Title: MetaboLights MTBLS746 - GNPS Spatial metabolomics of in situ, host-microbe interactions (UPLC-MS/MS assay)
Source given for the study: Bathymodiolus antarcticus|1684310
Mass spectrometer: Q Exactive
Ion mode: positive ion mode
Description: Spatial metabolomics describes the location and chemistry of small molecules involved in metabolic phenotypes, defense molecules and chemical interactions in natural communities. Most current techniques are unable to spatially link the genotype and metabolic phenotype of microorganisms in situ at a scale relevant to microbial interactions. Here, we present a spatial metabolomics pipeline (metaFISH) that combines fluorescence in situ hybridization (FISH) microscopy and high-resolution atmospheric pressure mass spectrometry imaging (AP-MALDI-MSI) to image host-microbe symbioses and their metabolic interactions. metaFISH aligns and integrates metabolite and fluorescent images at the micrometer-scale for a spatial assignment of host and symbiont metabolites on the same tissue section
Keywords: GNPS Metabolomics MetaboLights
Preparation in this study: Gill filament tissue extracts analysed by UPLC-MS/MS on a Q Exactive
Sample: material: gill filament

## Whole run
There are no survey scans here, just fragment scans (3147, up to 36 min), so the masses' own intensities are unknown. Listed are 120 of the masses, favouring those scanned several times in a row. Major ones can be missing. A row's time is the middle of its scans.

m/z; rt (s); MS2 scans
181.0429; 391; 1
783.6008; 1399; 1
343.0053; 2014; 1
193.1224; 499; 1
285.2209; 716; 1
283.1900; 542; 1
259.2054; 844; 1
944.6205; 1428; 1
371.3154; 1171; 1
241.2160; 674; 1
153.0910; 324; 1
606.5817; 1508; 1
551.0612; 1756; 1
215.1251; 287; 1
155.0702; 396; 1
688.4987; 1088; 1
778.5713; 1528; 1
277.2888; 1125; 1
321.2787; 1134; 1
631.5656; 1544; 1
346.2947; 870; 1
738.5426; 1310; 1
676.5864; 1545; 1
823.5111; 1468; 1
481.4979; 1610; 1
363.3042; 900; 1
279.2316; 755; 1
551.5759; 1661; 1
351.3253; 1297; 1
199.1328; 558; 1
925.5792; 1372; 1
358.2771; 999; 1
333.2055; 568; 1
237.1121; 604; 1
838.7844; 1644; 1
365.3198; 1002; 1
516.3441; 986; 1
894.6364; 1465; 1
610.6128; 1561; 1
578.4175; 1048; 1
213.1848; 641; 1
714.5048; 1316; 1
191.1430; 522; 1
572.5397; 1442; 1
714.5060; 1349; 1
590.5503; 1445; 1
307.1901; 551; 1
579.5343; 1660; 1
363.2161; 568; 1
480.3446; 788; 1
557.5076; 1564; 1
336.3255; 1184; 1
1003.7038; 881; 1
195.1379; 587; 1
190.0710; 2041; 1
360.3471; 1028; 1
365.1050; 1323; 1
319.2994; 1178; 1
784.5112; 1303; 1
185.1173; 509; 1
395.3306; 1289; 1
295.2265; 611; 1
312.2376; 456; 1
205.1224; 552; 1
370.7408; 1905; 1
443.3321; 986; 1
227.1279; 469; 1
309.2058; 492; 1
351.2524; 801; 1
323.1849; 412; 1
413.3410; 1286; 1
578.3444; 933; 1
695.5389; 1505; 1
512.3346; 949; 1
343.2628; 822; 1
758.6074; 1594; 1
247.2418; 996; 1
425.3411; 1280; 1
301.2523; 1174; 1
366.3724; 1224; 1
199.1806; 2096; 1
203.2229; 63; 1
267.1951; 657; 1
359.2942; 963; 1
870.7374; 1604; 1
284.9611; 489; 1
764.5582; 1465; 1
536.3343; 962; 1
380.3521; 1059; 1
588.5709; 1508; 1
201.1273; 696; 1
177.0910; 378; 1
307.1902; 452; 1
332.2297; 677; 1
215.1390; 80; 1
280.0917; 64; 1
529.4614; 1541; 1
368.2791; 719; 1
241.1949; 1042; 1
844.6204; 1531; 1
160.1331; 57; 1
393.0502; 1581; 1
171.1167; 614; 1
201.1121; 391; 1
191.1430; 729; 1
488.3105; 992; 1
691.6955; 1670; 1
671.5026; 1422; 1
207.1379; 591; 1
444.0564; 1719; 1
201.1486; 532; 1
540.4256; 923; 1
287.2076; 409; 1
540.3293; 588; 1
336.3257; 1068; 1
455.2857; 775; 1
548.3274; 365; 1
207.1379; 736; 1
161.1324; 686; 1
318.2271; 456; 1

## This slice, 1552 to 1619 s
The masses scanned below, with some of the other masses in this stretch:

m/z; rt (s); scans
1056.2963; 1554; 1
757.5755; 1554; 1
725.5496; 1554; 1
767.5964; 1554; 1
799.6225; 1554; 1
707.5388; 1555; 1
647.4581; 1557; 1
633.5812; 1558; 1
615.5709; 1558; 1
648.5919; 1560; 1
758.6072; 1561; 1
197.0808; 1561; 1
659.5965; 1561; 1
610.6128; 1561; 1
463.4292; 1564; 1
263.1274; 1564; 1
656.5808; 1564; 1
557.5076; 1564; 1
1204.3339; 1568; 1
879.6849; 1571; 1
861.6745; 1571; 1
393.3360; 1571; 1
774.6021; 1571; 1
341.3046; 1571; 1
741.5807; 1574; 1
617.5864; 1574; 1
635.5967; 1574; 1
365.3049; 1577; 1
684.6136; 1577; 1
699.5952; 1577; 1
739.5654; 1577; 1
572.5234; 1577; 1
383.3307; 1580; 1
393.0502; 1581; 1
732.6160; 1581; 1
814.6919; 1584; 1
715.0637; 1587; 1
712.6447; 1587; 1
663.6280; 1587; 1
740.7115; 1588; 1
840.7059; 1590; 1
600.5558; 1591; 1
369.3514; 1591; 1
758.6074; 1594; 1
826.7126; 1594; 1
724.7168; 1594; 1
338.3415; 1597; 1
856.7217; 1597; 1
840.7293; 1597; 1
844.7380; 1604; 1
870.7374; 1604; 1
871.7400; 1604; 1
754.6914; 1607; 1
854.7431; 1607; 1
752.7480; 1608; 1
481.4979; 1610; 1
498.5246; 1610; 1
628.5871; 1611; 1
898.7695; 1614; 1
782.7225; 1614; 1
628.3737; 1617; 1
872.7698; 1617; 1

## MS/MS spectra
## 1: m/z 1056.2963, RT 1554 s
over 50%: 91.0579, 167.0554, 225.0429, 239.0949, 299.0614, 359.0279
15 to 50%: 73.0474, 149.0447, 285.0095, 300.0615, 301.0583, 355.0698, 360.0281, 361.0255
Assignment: Reads as siloxane background ion. Estimated probability 0.95.

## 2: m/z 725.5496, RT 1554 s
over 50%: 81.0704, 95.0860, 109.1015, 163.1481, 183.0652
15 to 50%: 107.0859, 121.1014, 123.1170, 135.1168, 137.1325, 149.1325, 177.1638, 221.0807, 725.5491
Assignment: Formula candidates: C49H73O4+ 0.85. Top candidate: [M+H]+ of C49H72O4. If C49H73O4+: assigned product ions: 221.0807 C12H13O4+, 183.0652 C9H11O4+, 177.1638 C13H21+, 163.1481 C12H19+, 149.1325 C11H17+, 137.1325 C10H17+, 135.1168 C10H15+, 123.1170 C9H15+, 109.1015 C8H13+, 107.0859 C8H11+, 95.0860 C7H11+, 81.0704 C6H9+. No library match.

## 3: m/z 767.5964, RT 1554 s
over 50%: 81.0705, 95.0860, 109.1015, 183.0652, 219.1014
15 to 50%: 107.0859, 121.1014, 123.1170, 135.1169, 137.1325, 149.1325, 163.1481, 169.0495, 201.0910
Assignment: Small ions: 163.1481 C12H19+, 149.1325 C11H17+, 137.1325 C10H17+, 135.1169 C10H15+, 123.1170 C9H15+, 109.1015 C8H13+, 107.0859 C8H11+, 95.0860 C7H11+, 81.0705 C6H9+. No confident formula. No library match.

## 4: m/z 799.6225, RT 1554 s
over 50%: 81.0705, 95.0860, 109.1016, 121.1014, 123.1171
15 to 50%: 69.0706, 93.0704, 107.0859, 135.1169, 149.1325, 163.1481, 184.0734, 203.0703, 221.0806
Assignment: Small ions: 163.1481 C12H19+, 149.1325 C11H17+, 135.1169 C10H15+, 123.1171 C9H15+, 109.1016 C8H13+, 107.0859 C8H11+, 95.0860 C7H11+, 93.0704 C7H9+, 81.0705 C6H9+, 69.0706 C5H9+. No confident formula. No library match.

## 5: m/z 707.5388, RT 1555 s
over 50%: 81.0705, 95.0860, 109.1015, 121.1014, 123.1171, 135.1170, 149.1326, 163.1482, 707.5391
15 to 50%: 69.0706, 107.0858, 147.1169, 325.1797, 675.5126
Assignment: Formula candidates: C49H71O3+ 0.56; C42H76O6P+ 0.35. Top candidate: [M+H]+ of C49H70O3. If C49H71O3+: assigned ions: 325.1797 C21H25O3+, 163.1482 C12H19+, 149.1326 C11H17+, 147.1169 C11H15+, 135.1170 C10H15+, 123.1171 C9H15+, 109.1015 C8H13+, 107.0858 C8H11+, 95.0860 C7H11+, 81.0705 C6H9+, 69.0706 C5H9+. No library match.

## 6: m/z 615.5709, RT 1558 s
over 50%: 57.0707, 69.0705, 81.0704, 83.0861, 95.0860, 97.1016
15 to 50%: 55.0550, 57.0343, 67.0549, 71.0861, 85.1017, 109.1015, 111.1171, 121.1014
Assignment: Tentative composition C39H76NaO3+. This ion alone may not settle the call. Estimated probability 0.74.
Peak formulas, by exact mass:
111.1171 = C8H15+
109.1015 = C8H13+
97.1016 = C7H13+
95.0860 = C7H11+
85.1017 = C6H13+
83.0861 = C6H11+
81.0704 = C6H9+
71.0861 = C5H11+
69.0705 = C5H9+
67.0549 = C5H7+
57.0707 = C4H9+
57.0343 = C3H5O+
55.0550 = C4H7+

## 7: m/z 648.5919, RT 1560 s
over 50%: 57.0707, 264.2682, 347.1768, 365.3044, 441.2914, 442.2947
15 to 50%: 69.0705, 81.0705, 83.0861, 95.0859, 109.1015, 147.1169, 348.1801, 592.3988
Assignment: Tentative composition C41H78NO4+.

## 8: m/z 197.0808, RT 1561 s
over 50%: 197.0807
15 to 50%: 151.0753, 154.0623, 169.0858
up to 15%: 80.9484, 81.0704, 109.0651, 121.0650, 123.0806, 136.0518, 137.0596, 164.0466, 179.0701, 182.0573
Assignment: C10H13O4+; most likely C10H12O4 as [M+H]+. No structure assigned. Estimated probability 0.98.
Peak formulas, by exact mass:
197.0807 = C10H13O4+ (precursor)
182.0573 = C9H10O4+•
179.0701 = C10H11O3+ loss of H2O
169.0858 = C9H13O3+ loss of CO
154.0623 = C8H10O3+•
151.0753 = C9H11O2+ loss of CH2O2
137.0596 = C8H9O2+ loss of C2H4O2
123.0806 = C8H11O+ loss of C2H2O3
109.0651 = C7H9O+ loss of C3H4O3
Candidates for C10H12O4 [M+H]+, with the chance of each:
0.07 2,6-dimethoxy-3,5-dimethylcyclohexa-2,5-diene-1,4-dione, COC1=C(C)C(=O)C(C)=C(OC)C1=O
0.05 Aurantiogliocladin, COC1=C(OC)C(=O)C(C)=C(C)C1=O
0.04 4,5-dimethoxy-3,6-dimethylcyclohexa-3,5-diene-1,2-dione, COC1=C(C)C(=O)C(=O)C(C)=C1OC
0.84 none of these

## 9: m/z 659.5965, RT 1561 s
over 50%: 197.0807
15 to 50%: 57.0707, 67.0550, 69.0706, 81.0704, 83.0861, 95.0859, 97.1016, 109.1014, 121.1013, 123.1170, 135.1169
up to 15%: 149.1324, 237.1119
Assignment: C43H79O4+; most likely C43H80O5 as [M+H-H2O]+. No structure assigned. Estimated probability 0.89. Class: Glycerolipids.
Peak formulas, by exact mass:
237.1119 = C13H17O4+
197.0807 = C10H13O4+
149.1324 = C11H17+
135.1169 = C10H15+
123.1170 = C9H15+
109.1014 = C8H13+
97.1016 = C7H13+
95.0859 = C7H11+
83.0861 = C6H11+
81.0704 = C6H9+
69.0706 = C5H9+
67.0550 = C5H7+
57.0707 = C4H9+

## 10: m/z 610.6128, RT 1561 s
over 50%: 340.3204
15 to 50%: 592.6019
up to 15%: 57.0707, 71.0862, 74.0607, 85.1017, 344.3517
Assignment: C39H80NO3+; most likely C39H79NO3 as [M+H]+. No structure assigned.

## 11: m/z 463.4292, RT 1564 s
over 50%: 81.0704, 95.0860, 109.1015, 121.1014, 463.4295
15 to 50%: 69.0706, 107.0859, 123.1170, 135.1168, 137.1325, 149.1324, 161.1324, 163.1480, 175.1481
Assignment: Formula candidates: C34H55+ 0.86. If C34H55+: fragment formulas: 175.1481 C13H19+, 163.1480 C12H19+, 161.1324 C12H17+, 149.1324 C11H17+, 137.1325 C10H17+, 135.1168 C10H15+, 123.1170 C9H15+, 109.1015 C8H13+, 107.0859 C8H11+, 95.0860 C7H11+, 81.0704 C6H9+, 69.0706 C5H9+. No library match.

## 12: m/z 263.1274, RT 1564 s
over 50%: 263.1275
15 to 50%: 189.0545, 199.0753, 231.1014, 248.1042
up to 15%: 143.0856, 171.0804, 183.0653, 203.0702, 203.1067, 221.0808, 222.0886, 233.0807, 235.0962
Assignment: C15H19O4+; most likely C15H18O4 as [M+H]+. No structure assigned. Estimated probability 0.70.
Peak formulas, by exact mass:
263.1275 = C15H19O4+ (precursor)
248.1042 = C14H16O4+•
235.0962 = C13H15O4+ loss of C2H4
233.0807 = C13H13O4+ loss of C2H6
231.1014 = C14H15O3+ loss of CH4O
222.0886 = C12H14O4+•
221.0808 = C12H13O4+ loss of C3H6
203.1067 = C13H15O2+ loss of C2H4O2
203.0702 = C12H11O3+ loss of C3H8O
199.0753 = C13H11O2+
189.0545 = C11H9O3+ loss of C4H10O
183.0653 = C9H11O4+ loss of C6H8
171.0804 = C12H11O+ loss of C3H8O3
143.0856 = C11H11+
Candidates for C15H18O4 [M+H]+, with the chance of each:
0.24 COC1=C(OC)C(=O)C(C2C=CCCC2)=C(C)C1=O
0.04 CC=CC=CCC1=C(C)C(=O)C(OC)=C(OC)C1=O
0.72 none of these

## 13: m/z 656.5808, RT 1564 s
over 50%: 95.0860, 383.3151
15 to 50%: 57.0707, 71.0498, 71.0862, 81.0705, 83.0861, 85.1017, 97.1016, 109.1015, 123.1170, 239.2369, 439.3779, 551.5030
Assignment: triacylglycerol; TG 36:0; C39H74O6; [M+NH4]+.
Peak formulas, by exact mass:
551.5030 = C35H67O4+
439.3779 = C27H51O4+
239.2369 = C16H31O+
123.1170 = C9H15+
109.1015 = C8H13+
97.1016 = C7H13+
95.0860 = C7H11+
85.1017 = C6H13+
83.0861 = C6H11+
81.0705 = C6H9+
71.0862 = C5H11+
71.0498 = C4H7O+
57.0707 = C4H9+

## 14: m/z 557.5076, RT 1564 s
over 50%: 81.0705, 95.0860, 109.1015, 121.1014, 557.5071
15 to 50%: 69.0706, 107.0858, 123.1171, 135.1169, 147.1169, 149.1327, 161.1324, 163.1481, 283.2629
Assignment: Formula candidates: C41H65+ 0.79. If C41H65+: assigned product ions: 163.1481 C12H19+, 161.1324 C12H17+, 149.1327 C11H17+, 147.1169 C11H15+, 135.1169 C10H15+, 123.1171 C9H15+, 109.1015 C8H13+, 107.0858 C8H11+, 95.0860 C7H11+, 81.0705 C6H9+, 69.0706 C5H9+. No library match.

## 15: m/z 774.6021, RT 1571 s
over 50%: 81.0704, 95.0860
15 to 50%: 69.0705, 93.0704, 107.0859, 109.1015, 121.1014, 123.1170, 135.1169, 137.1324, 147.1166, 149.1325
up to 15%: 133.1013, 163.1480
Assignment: Level 3: related to PE 34:1, with +C4H8 (+56.0626 Da). That gives C43H84NO8P ([M+H]+). Reads as C4H8 more (longer chain). Treat the relationship as a lead only.
Peak formulas, by exact mass:
163.1480 = C12H19+
149.1325 = C11H17+
147.1166 = C11H15+
137.1324 = C10H17+
135.1169 = C10H15+
133.1013 = C10H13+
123.1170 = C9H15+
109.1015 = C8H13+
107.0859 = C8H11+
95.0860 = C7H11+
93.0704 = C7H9+
81.0704 = C6H9+
69.0705 = C5H9+

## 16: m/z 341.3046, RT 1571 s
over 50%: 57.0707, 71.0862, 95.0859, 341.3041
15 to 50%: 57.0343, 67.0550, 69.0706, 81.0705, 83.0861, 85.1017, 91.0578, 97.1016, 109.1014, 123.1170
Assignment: Lipid MG 18:0 (C21H42O4, [M+H-H2O]+); chains and positions are not fixed. Estimated probability 0.90.
Peak formulas, by exact mass:
341.3041 = C21H41O3+ (precursor)
123.1170 = C9H15+
109.1014 = C8H13+
97.1016 = C7H13+
95.0859 = C7H11+
85.1017 = C6H13+
83.0861 = C6H11+
81.0705 = C6H9+
71.0862 = C5H11+
69.0706 = C5H9+
67.0550 = C5H7+
57.0707 = C4H9+
57.0343 = C3H5O+

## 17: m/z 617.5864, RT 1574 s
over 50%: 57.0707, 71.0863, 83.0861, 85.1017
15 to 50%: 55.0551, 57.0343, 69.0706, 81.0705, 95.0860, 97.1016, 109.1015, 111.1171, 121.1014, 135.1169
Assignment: Tentative composition C41H77O3+. This ion alone may not settle the call. Estimated probability 0.82.
Peak formulas, by exact mass:
135.1169 = C10H15+
111.1171 = C8H15+
109.1015 = C8H13+
97.1016 = C7H13+
95.0860 = C7H11+
85.1017 = C6H13+
83.0861 = C6H11+
81.0705 = C6H9+
71.0863 = C5H11+
69.0706 = C5H9+
57.0707 = C4H9+
57.0343 = C3H5O+
55.0551 = C4H7+

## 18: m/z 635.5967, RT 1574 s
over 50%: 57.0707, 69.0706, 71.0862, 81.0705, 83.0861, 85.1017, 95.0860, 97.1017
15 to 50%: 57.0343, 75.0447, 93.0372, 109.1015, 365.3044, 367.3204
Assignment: Tentative composition C41H79O4+.
Peak formulas, by exact mass:
367.3204 = C23H43O3+
109.1015 = C8H13+
97.1017 = C7H13+
95.0860 = C7H11+
85.1017 = C6H13+
83.0861 = C6H11+
81.0705 = C6H9+
75.0447 = C3H7O2+
71.0862 = C5H11+
69.0706 = C5H9+
57.0707 = C4H9+
57.0343 = C3H5O+

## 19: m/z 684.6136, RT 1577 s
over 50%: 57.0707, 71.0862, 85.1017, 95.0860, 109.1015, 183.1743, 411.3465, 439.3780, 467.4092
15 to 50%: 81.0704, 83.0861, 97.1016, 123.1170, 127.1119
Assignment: Ion formula C41H82NO6+; adduct and structure open. Estimated probability 1.00.
Peak formulas, by exact mass:
467.4092 = C29H55O4+
439.3780 = C27H51O4+
183.1743 = C12H23O+
127.1119 = C8H15O+
123.1170 = C9H15+
109.1015 = C8H13+
97.1016 = C7H13+
95.0860 = C7H11+
85.1017 = C6H13+
83.0861 = C6H11+
81.0704 = C6H9+
71.0862 = C5H11+
57.0707 = C4H9+

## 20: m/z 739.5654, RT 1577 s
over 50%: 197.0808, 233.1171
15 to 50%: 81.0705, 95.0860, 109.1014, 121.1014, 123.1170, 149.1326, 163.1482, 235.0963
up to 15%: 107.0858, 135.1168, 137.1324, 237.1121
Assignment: Formula candidates: C50H75O4+ 0.51. Top candidate: [M+H]+ of C50H74O4. If C50H75O4+: peaks explained: 237.1121 C13H17O4+, 235.0963 C13H15O4+, 233.1171 C14H17O3+, 197.0808 C10H13O4+, 163.1482 C12H19+, 149.1326 C11H17+, 137.1324 C10H17+, 135.1168 C10H15+, 123.1170 C9H15+, 109.1014 C8H13+, 107.0858 C8H11+, 95.0860 C7H11+, 81.0705 C6H9+. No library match.

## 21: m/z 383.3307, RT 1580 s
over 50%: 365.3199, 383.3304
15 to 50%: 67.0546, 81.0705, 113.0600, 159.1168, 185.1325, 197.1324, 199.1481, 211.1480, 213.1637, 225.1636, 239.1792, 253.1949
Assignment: Ion formula C27H43O+; adduct and structure open. Estimated probability 1.00.
Peak formulas, by exact mass:
383.3304 = C27H43O+ (precursor)
253.1949 = C19H25+
239.1792 = C18H23+
225.1636 = C17H21+
213.1637 = C16H21+
211.1480 = C16H19+
199.1481 = C15H19+
197.1324 = C15H17+
185.1325 = C14H17+
159.1168 = C12H15+
81.0705 = C6H9+
67.0546 = C5H7+

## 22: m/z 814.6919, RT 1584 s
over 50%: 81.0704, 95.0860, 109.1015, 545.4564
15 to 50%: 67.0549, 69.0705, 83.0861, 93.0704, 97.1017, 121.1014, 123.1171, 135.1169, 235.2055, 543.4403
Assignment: triacylglycerol; TG 48:5; C51H88O6; [M+NH4]+.
Peak formulas, by exact mass:
545.4564 = C35H61O4+
235.2055 = C16H27O+
135.1169 = C10H15+
123.1171 = C9H15+
109.1015 = C8H13+
97.1017 = C7H13+
95.0860 = C7H11+
93.0704 = C7H9+
83.0861 = C6H11+
81.0704 = C6H9+
69.0705 = C5H9+
67.0549 = C5H7+

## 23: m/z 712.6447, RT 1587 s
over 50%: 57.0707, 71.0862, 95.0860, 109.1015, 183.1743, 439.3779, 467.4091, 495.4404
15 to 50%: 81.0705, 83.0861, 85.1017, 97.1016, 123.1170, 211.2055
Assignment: triacylglycerol; TG 40:0; C43H82O6; [M+NH4]+.
Peak formulas, by exact mass:
495.4404 = C31H59O4+
439.3779 = C27H51O4+
211.2055 = C14H27O+
183.1743 = C12H23O+
123.1170 = C9H15+
109.1015 = C8H13+
97.1016 = C7H13+
95.0860 = C7H11+
85.1017 = C6H13+
83.0861 = C6H11+
81.0705 = C6H9+
71.0862 = C5H11+
57.0707 = C4H9+

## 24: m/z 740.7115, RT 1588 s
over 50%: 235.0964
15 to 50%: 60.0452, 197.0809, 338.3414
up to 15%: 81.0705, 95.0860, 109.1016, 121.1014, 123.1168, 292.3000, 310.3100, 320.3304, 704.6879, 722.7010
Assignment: Tentative composition C46H94NO5+.

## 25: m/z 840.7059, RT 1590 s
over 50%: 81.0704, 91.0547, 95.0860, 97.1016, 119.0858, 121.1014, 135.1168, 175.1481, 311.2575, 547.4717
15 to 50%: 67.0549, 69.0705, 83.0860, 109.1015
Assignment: triacylglycerol; TG 50:6; C53H90O6; [M+NH4]+.
Peak formulas, by exact mass:
547.4717 = C35H63O4+
175.1481 = C13H19+
135.1168 = C10H15+
119.0858 = C9H11+
109.1015 = C8H13+
97.1016 = C7H13+
95.0860 = C7H11+
91.0547 = C7H7+
83.0860 = C6H11+
81.0704 = C6H9+
69.0705 = C5H9+
67.0549 = C5H7+

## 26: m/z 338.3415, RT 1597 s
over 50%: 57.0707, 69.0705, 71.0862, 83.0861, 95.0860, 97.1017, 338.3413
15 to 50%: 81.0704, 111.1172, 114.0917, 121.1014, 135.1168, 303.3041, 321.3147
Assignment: Ion formula C22H44NO+; adduct and structure open. Estimated probability 1.00.
Peak formulas, by exact mass:
338.3413 = C22H44NO+ (precursor)
135.1168 = C10H15+
114.0917 = C6H12NO+
111.1172 = C8H15+
97.1017 = C7H13+
95.0860 = C7H11+
83.0861 = C6H11+
81.0704 = C6H9+
71.0862 = C5H11+
69.0705 = C5H9+
57.0707 = C4H9+

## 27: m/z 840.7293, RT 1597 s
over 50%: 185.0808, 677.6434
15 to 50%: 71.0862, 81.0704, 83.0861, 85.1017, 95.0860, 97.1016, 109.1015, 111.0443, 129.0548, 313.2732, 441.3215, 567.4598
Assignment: Ion formula C50H98NO8+; adduct and structure open. Estimated probability 0.90.
Peak formulas, by exact mass:
441.3215 = C25H45O6+
185.0808 = C9H13O4+
129.0548 = C6H9O3+
111.0443 = C6H7O2+
109.1015 = C8H13+
97.1016 = C7H13+
95.0860 = C7H11+
85.1017 = C6H13+
83.0861 = C6H11+
81.0704 = C6H9+
71.0862 = C5H11+

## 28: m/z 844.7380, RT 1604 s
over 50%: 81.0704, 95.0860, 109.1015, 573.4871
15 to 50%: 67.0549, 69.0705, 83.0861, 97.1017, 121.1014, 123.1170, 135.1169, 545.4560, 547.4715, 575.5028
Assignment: [M+NH4]+ of TG 50:4, C53H94O6 (rule-based lipid annotation). Sum composition; the individual chains are not resolved.
Peak formulas, by exact mass:
545.4560 = C35H61O4+
135.1169 = C10H15+
123.1170 = C9H15+
109.1015 = C8H13+
97.1017 = C7H13+
95.0860 = C7H11+
83.0861 = C6H11+
81.0704 = C6H9+
69.0705 = C5H9+
67.0549 = C5H7+

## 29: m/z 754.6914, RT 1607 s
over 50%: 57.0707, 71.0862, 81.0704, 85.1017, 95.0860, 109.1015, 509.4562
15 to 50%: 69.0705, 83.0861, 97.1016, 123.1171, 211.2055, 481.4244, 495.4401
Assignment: Ion formula C46H92NO6+; adduct and structure open. Estimated probability 0.99.
Peak formulas, by exact mass:
509.4562 = C32H61O4+
211.2055 = C14H27O+
123.1171 = C9H15+
109.1015 = C8H13+
97.1016 = C7H13+
95.0860 = C7H11+
85.1017 = C6H13+
83.0861 = C6H11+
81.0704 = C6H9+
71.0862 = C5H11+
69.0705 = C5H9+
57.0707 = C4H9+

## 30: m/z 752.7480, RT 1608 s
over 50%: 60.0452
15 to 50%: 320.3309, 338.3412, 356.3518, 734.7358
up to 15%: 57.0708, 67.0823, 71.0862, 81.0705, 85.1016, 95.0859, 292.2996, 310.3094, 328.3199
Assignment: C48H98NO4+; most likely C48H97NO4 as [M+H]+. No structure assigned. Estimated probability 0.99.
Peak formulas, by exact mass:
95.0859 = C7H11+
85.1016 = C6H13+
81.0705 = C6H9+
71.0862 = C5H11+
60.0452 = C2H6NO+
57.0708 = C4H9+

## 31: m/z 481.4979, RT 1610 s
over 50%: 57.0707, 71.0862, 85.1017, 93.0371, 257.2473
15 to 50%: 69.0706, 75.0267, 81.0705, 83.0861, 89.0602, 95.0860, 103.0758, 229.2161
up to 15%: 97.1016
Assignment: C32H65O2+; most likely C32H64O2 as [M+H]+. No structure assigned. Estimated probability 0.99.
Peak formulas, by exact mass:
257.2473 = C16H33O2+
229.2161 = C14H29O2+
103.0758 = C5H11O2+
97.1016 = C7H13+
95.0860 = C7H11+
85.1017 = C6H13+
83.0861 = C6H11+
81.0705 = C6H9+
71.0862 = C5H11+
69.0706 = C5H9+
57.0707 = C4H9+

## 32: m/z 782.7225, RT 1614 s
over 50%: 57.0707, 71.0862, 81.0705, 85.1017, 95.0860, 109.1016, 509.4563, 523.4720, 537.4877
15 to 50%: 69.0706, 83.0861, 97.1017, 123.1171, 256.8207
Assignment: Level 3: TG 45:0 | C48H92O6 | [M+NH4]+.
Peak formulas, by exact mass:
537.4877 = C34H65O4+
523.4720 = C33H63O4+
509.4563 = C32H61O4+
123.1171 = C9H15+
109.1016 = C8H13+
97.1017 = C7H13+
95.0860 = C7H11+
85.1017 = C6H13+
83.0861 = C6H11+
81.0705 = C6H9+
71.0862 = C5H11+
69.0706 = C5H9+
57.0707 = C4H9+

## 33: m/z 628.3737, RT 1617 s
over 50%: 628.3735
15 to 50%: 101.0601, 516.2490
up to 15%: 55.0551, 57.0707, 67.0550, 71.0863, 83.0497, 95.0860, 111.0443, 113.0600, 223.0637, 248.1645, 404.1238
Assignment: Bemotrizinol, CCCCC(CC)COc1ccc(-c2nc(-c3ccc(OC)cc3)nc(-c3ccc(OCC(CC)CCCC)cc3O)n2)c(O)c1 or a close isomer (C38H49N3O5, [M+H]+). Estimated probability 1.00. Class: Phenol ethers.
Peak formulas, by exact mass:
628.3735 = C38H50N3O5+ (precursor)
516.2490 = C30H34N3O5+
404.1238 = C22H18N3O5+
248.1645 = C15H22NO2+
113.0600 = C6H9O2+
111.0443 = C6H7O2+
101.0601 = C5H9O2+
95.0860 = C7H11+
83.0497 = C5H7O+
71.0863 = C5H11+
67.0550 = C5H7+
57.0707 = C4H9+
55.0551 = C4H7+
Candidates for C38H49N3O5 [M+H]+, with the chance of each:
0.46 Bemotrizinol, CCCCC(CC)COc1ccc(-c2nc(-c3ccc(OC)cc3)nc(-c3ccc(OCC(CC)CCCC)cc3O)n2)c(O)c1
0.04 CCCCC(CC)COc1cccc(-c2nc(-c3ccc(OC)cc3)nc(-c3cccc(OCC(CC)CCCC)c3O)n2)c1O
0.03 CCCCC(CC)COc1cc(O)cc(-c2nc(-c3ccc(OC)cc3)nc(-c3ccc(OCC(CC)CCCC)cc3O)n2)c1
0.47 none of these

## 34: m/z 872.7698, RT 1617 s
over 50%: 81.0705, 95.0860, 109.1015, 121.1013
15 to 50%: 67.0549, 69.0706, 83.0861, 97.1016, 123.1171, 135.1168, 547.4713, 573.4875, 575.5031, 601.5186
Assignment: Lipid: TG 52:4 (C55H98O6, [M+NH4]+).
Peak formulas, by exact mass:
601.5186 = C39H69O4+
575.5031 = C37H67O4+
573.4875 = C37H65O4+
135.1168 = C10H15+
123.1171 = C9H15+
109.1015 = C8H13+
97.1016 = C7H13+
95.0860 = C7H11+
83.0861 = C6H11+
81.0705 = C6H9+
69.0706 = C5H9+
67.0549 = C5H7+

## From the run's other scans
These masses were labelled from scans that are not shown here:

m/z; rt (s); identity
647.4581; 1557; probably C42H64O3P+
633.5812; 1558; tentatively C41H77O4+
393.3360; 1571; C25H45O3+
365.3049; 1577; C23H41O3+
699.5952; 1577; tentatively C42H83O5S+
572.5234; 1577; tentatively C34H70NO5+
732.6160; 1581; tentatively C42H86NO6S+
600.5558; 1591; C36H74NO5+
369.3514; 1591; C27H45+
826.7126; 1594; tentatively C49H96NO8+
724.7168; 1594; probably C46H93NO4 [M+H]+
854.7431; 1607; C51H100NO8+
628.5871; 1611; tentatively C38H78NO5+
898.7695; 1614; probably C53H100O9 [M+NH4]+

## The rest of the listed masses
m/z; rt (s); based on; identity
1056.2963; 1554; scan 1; probably a siloxane background ion
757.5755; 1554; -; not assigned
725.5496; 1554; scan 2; not assigned
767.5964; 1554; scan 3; not assigned
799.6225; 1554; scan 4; not assigned
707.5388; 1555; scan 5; not assigned
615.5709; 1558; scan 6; tentatively C39H76NaO3+
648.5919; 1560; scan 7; tentatively C41H78NO4+
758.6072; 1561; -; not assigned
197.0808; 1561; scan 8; probably C10H12O4 [M+H]+
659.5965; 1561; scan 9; probably C43H80O5 [M+H-H2O]+
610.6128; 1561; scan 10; probably C39H79NO3 [M+H]+
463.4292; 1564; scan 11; not assigned
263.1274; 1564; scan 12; probably C15H18O4 [M+H]+
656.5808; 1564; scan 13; TG 36:0, C39H74O6 [M+NH4]+
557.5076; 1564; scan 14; not assigned
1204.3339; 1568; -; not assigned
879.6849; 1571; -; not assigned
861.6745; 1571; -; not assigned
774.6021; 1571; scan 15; probably C43H84NO8P [M+H]+
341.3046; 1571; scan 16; MG 18:0, C21H42O4 [M+H-H2O]+
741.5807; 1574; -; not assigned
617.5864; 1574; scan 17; tentatively C41H77O3+
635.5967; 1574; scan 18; tentatively C41H79O4+
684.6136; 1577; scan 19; C41H82NO6+
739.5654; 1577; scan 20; not assigned
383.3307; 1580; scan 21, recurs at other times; C27H43O+ (perhaps background, or a peak's tail)
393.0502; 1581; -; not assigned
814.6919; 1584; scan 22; TG 48:5, C51H88O6 [M+NH4]+
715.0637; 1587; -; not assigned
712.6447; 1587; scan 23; TG 40:0, C43H82O6 [M+NH4]+
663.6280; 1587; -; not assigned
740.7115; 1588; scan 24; tentatively C46H94NO5+
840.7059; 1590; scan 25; TG 50:6, C53H90O6 [M+NH4]+
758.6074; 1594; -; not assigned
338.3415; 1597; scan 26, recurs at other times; C22H44NO+ (perhaps background, or a peak's tail)
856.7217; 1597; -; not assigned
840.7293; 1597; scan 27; C50H98NO8+
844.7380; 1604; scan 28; TG 50:4, C53H94O6 [M+NH4]+
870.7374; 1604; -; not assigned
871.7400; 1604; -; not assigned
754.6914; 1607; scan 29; C46H92NO6+
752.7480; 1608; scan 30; probably C48H97NO4 [M+H]+
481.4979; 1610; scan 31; probably C32H64O2 [M+H]+
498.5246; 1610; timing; probably [M+NH4]+ of the molecule that gives 481.4979 (C32H64O2)
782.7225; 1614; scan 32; TG 45:0, C48H92O6 [M+NH4]+
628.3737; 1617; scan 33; Bemotrizinol or an isomer, C38H49N3O5 [M+H]+, usually a lab contaminant
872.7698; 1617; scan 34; TG 52:4, C55H98O6 [M+NH4]+

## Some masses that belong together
- At 1610 s, 2 masses probably come from one molecule, C32H64O2: 481.4979 [M+H]+ and 498.5246 [M+NH4]+.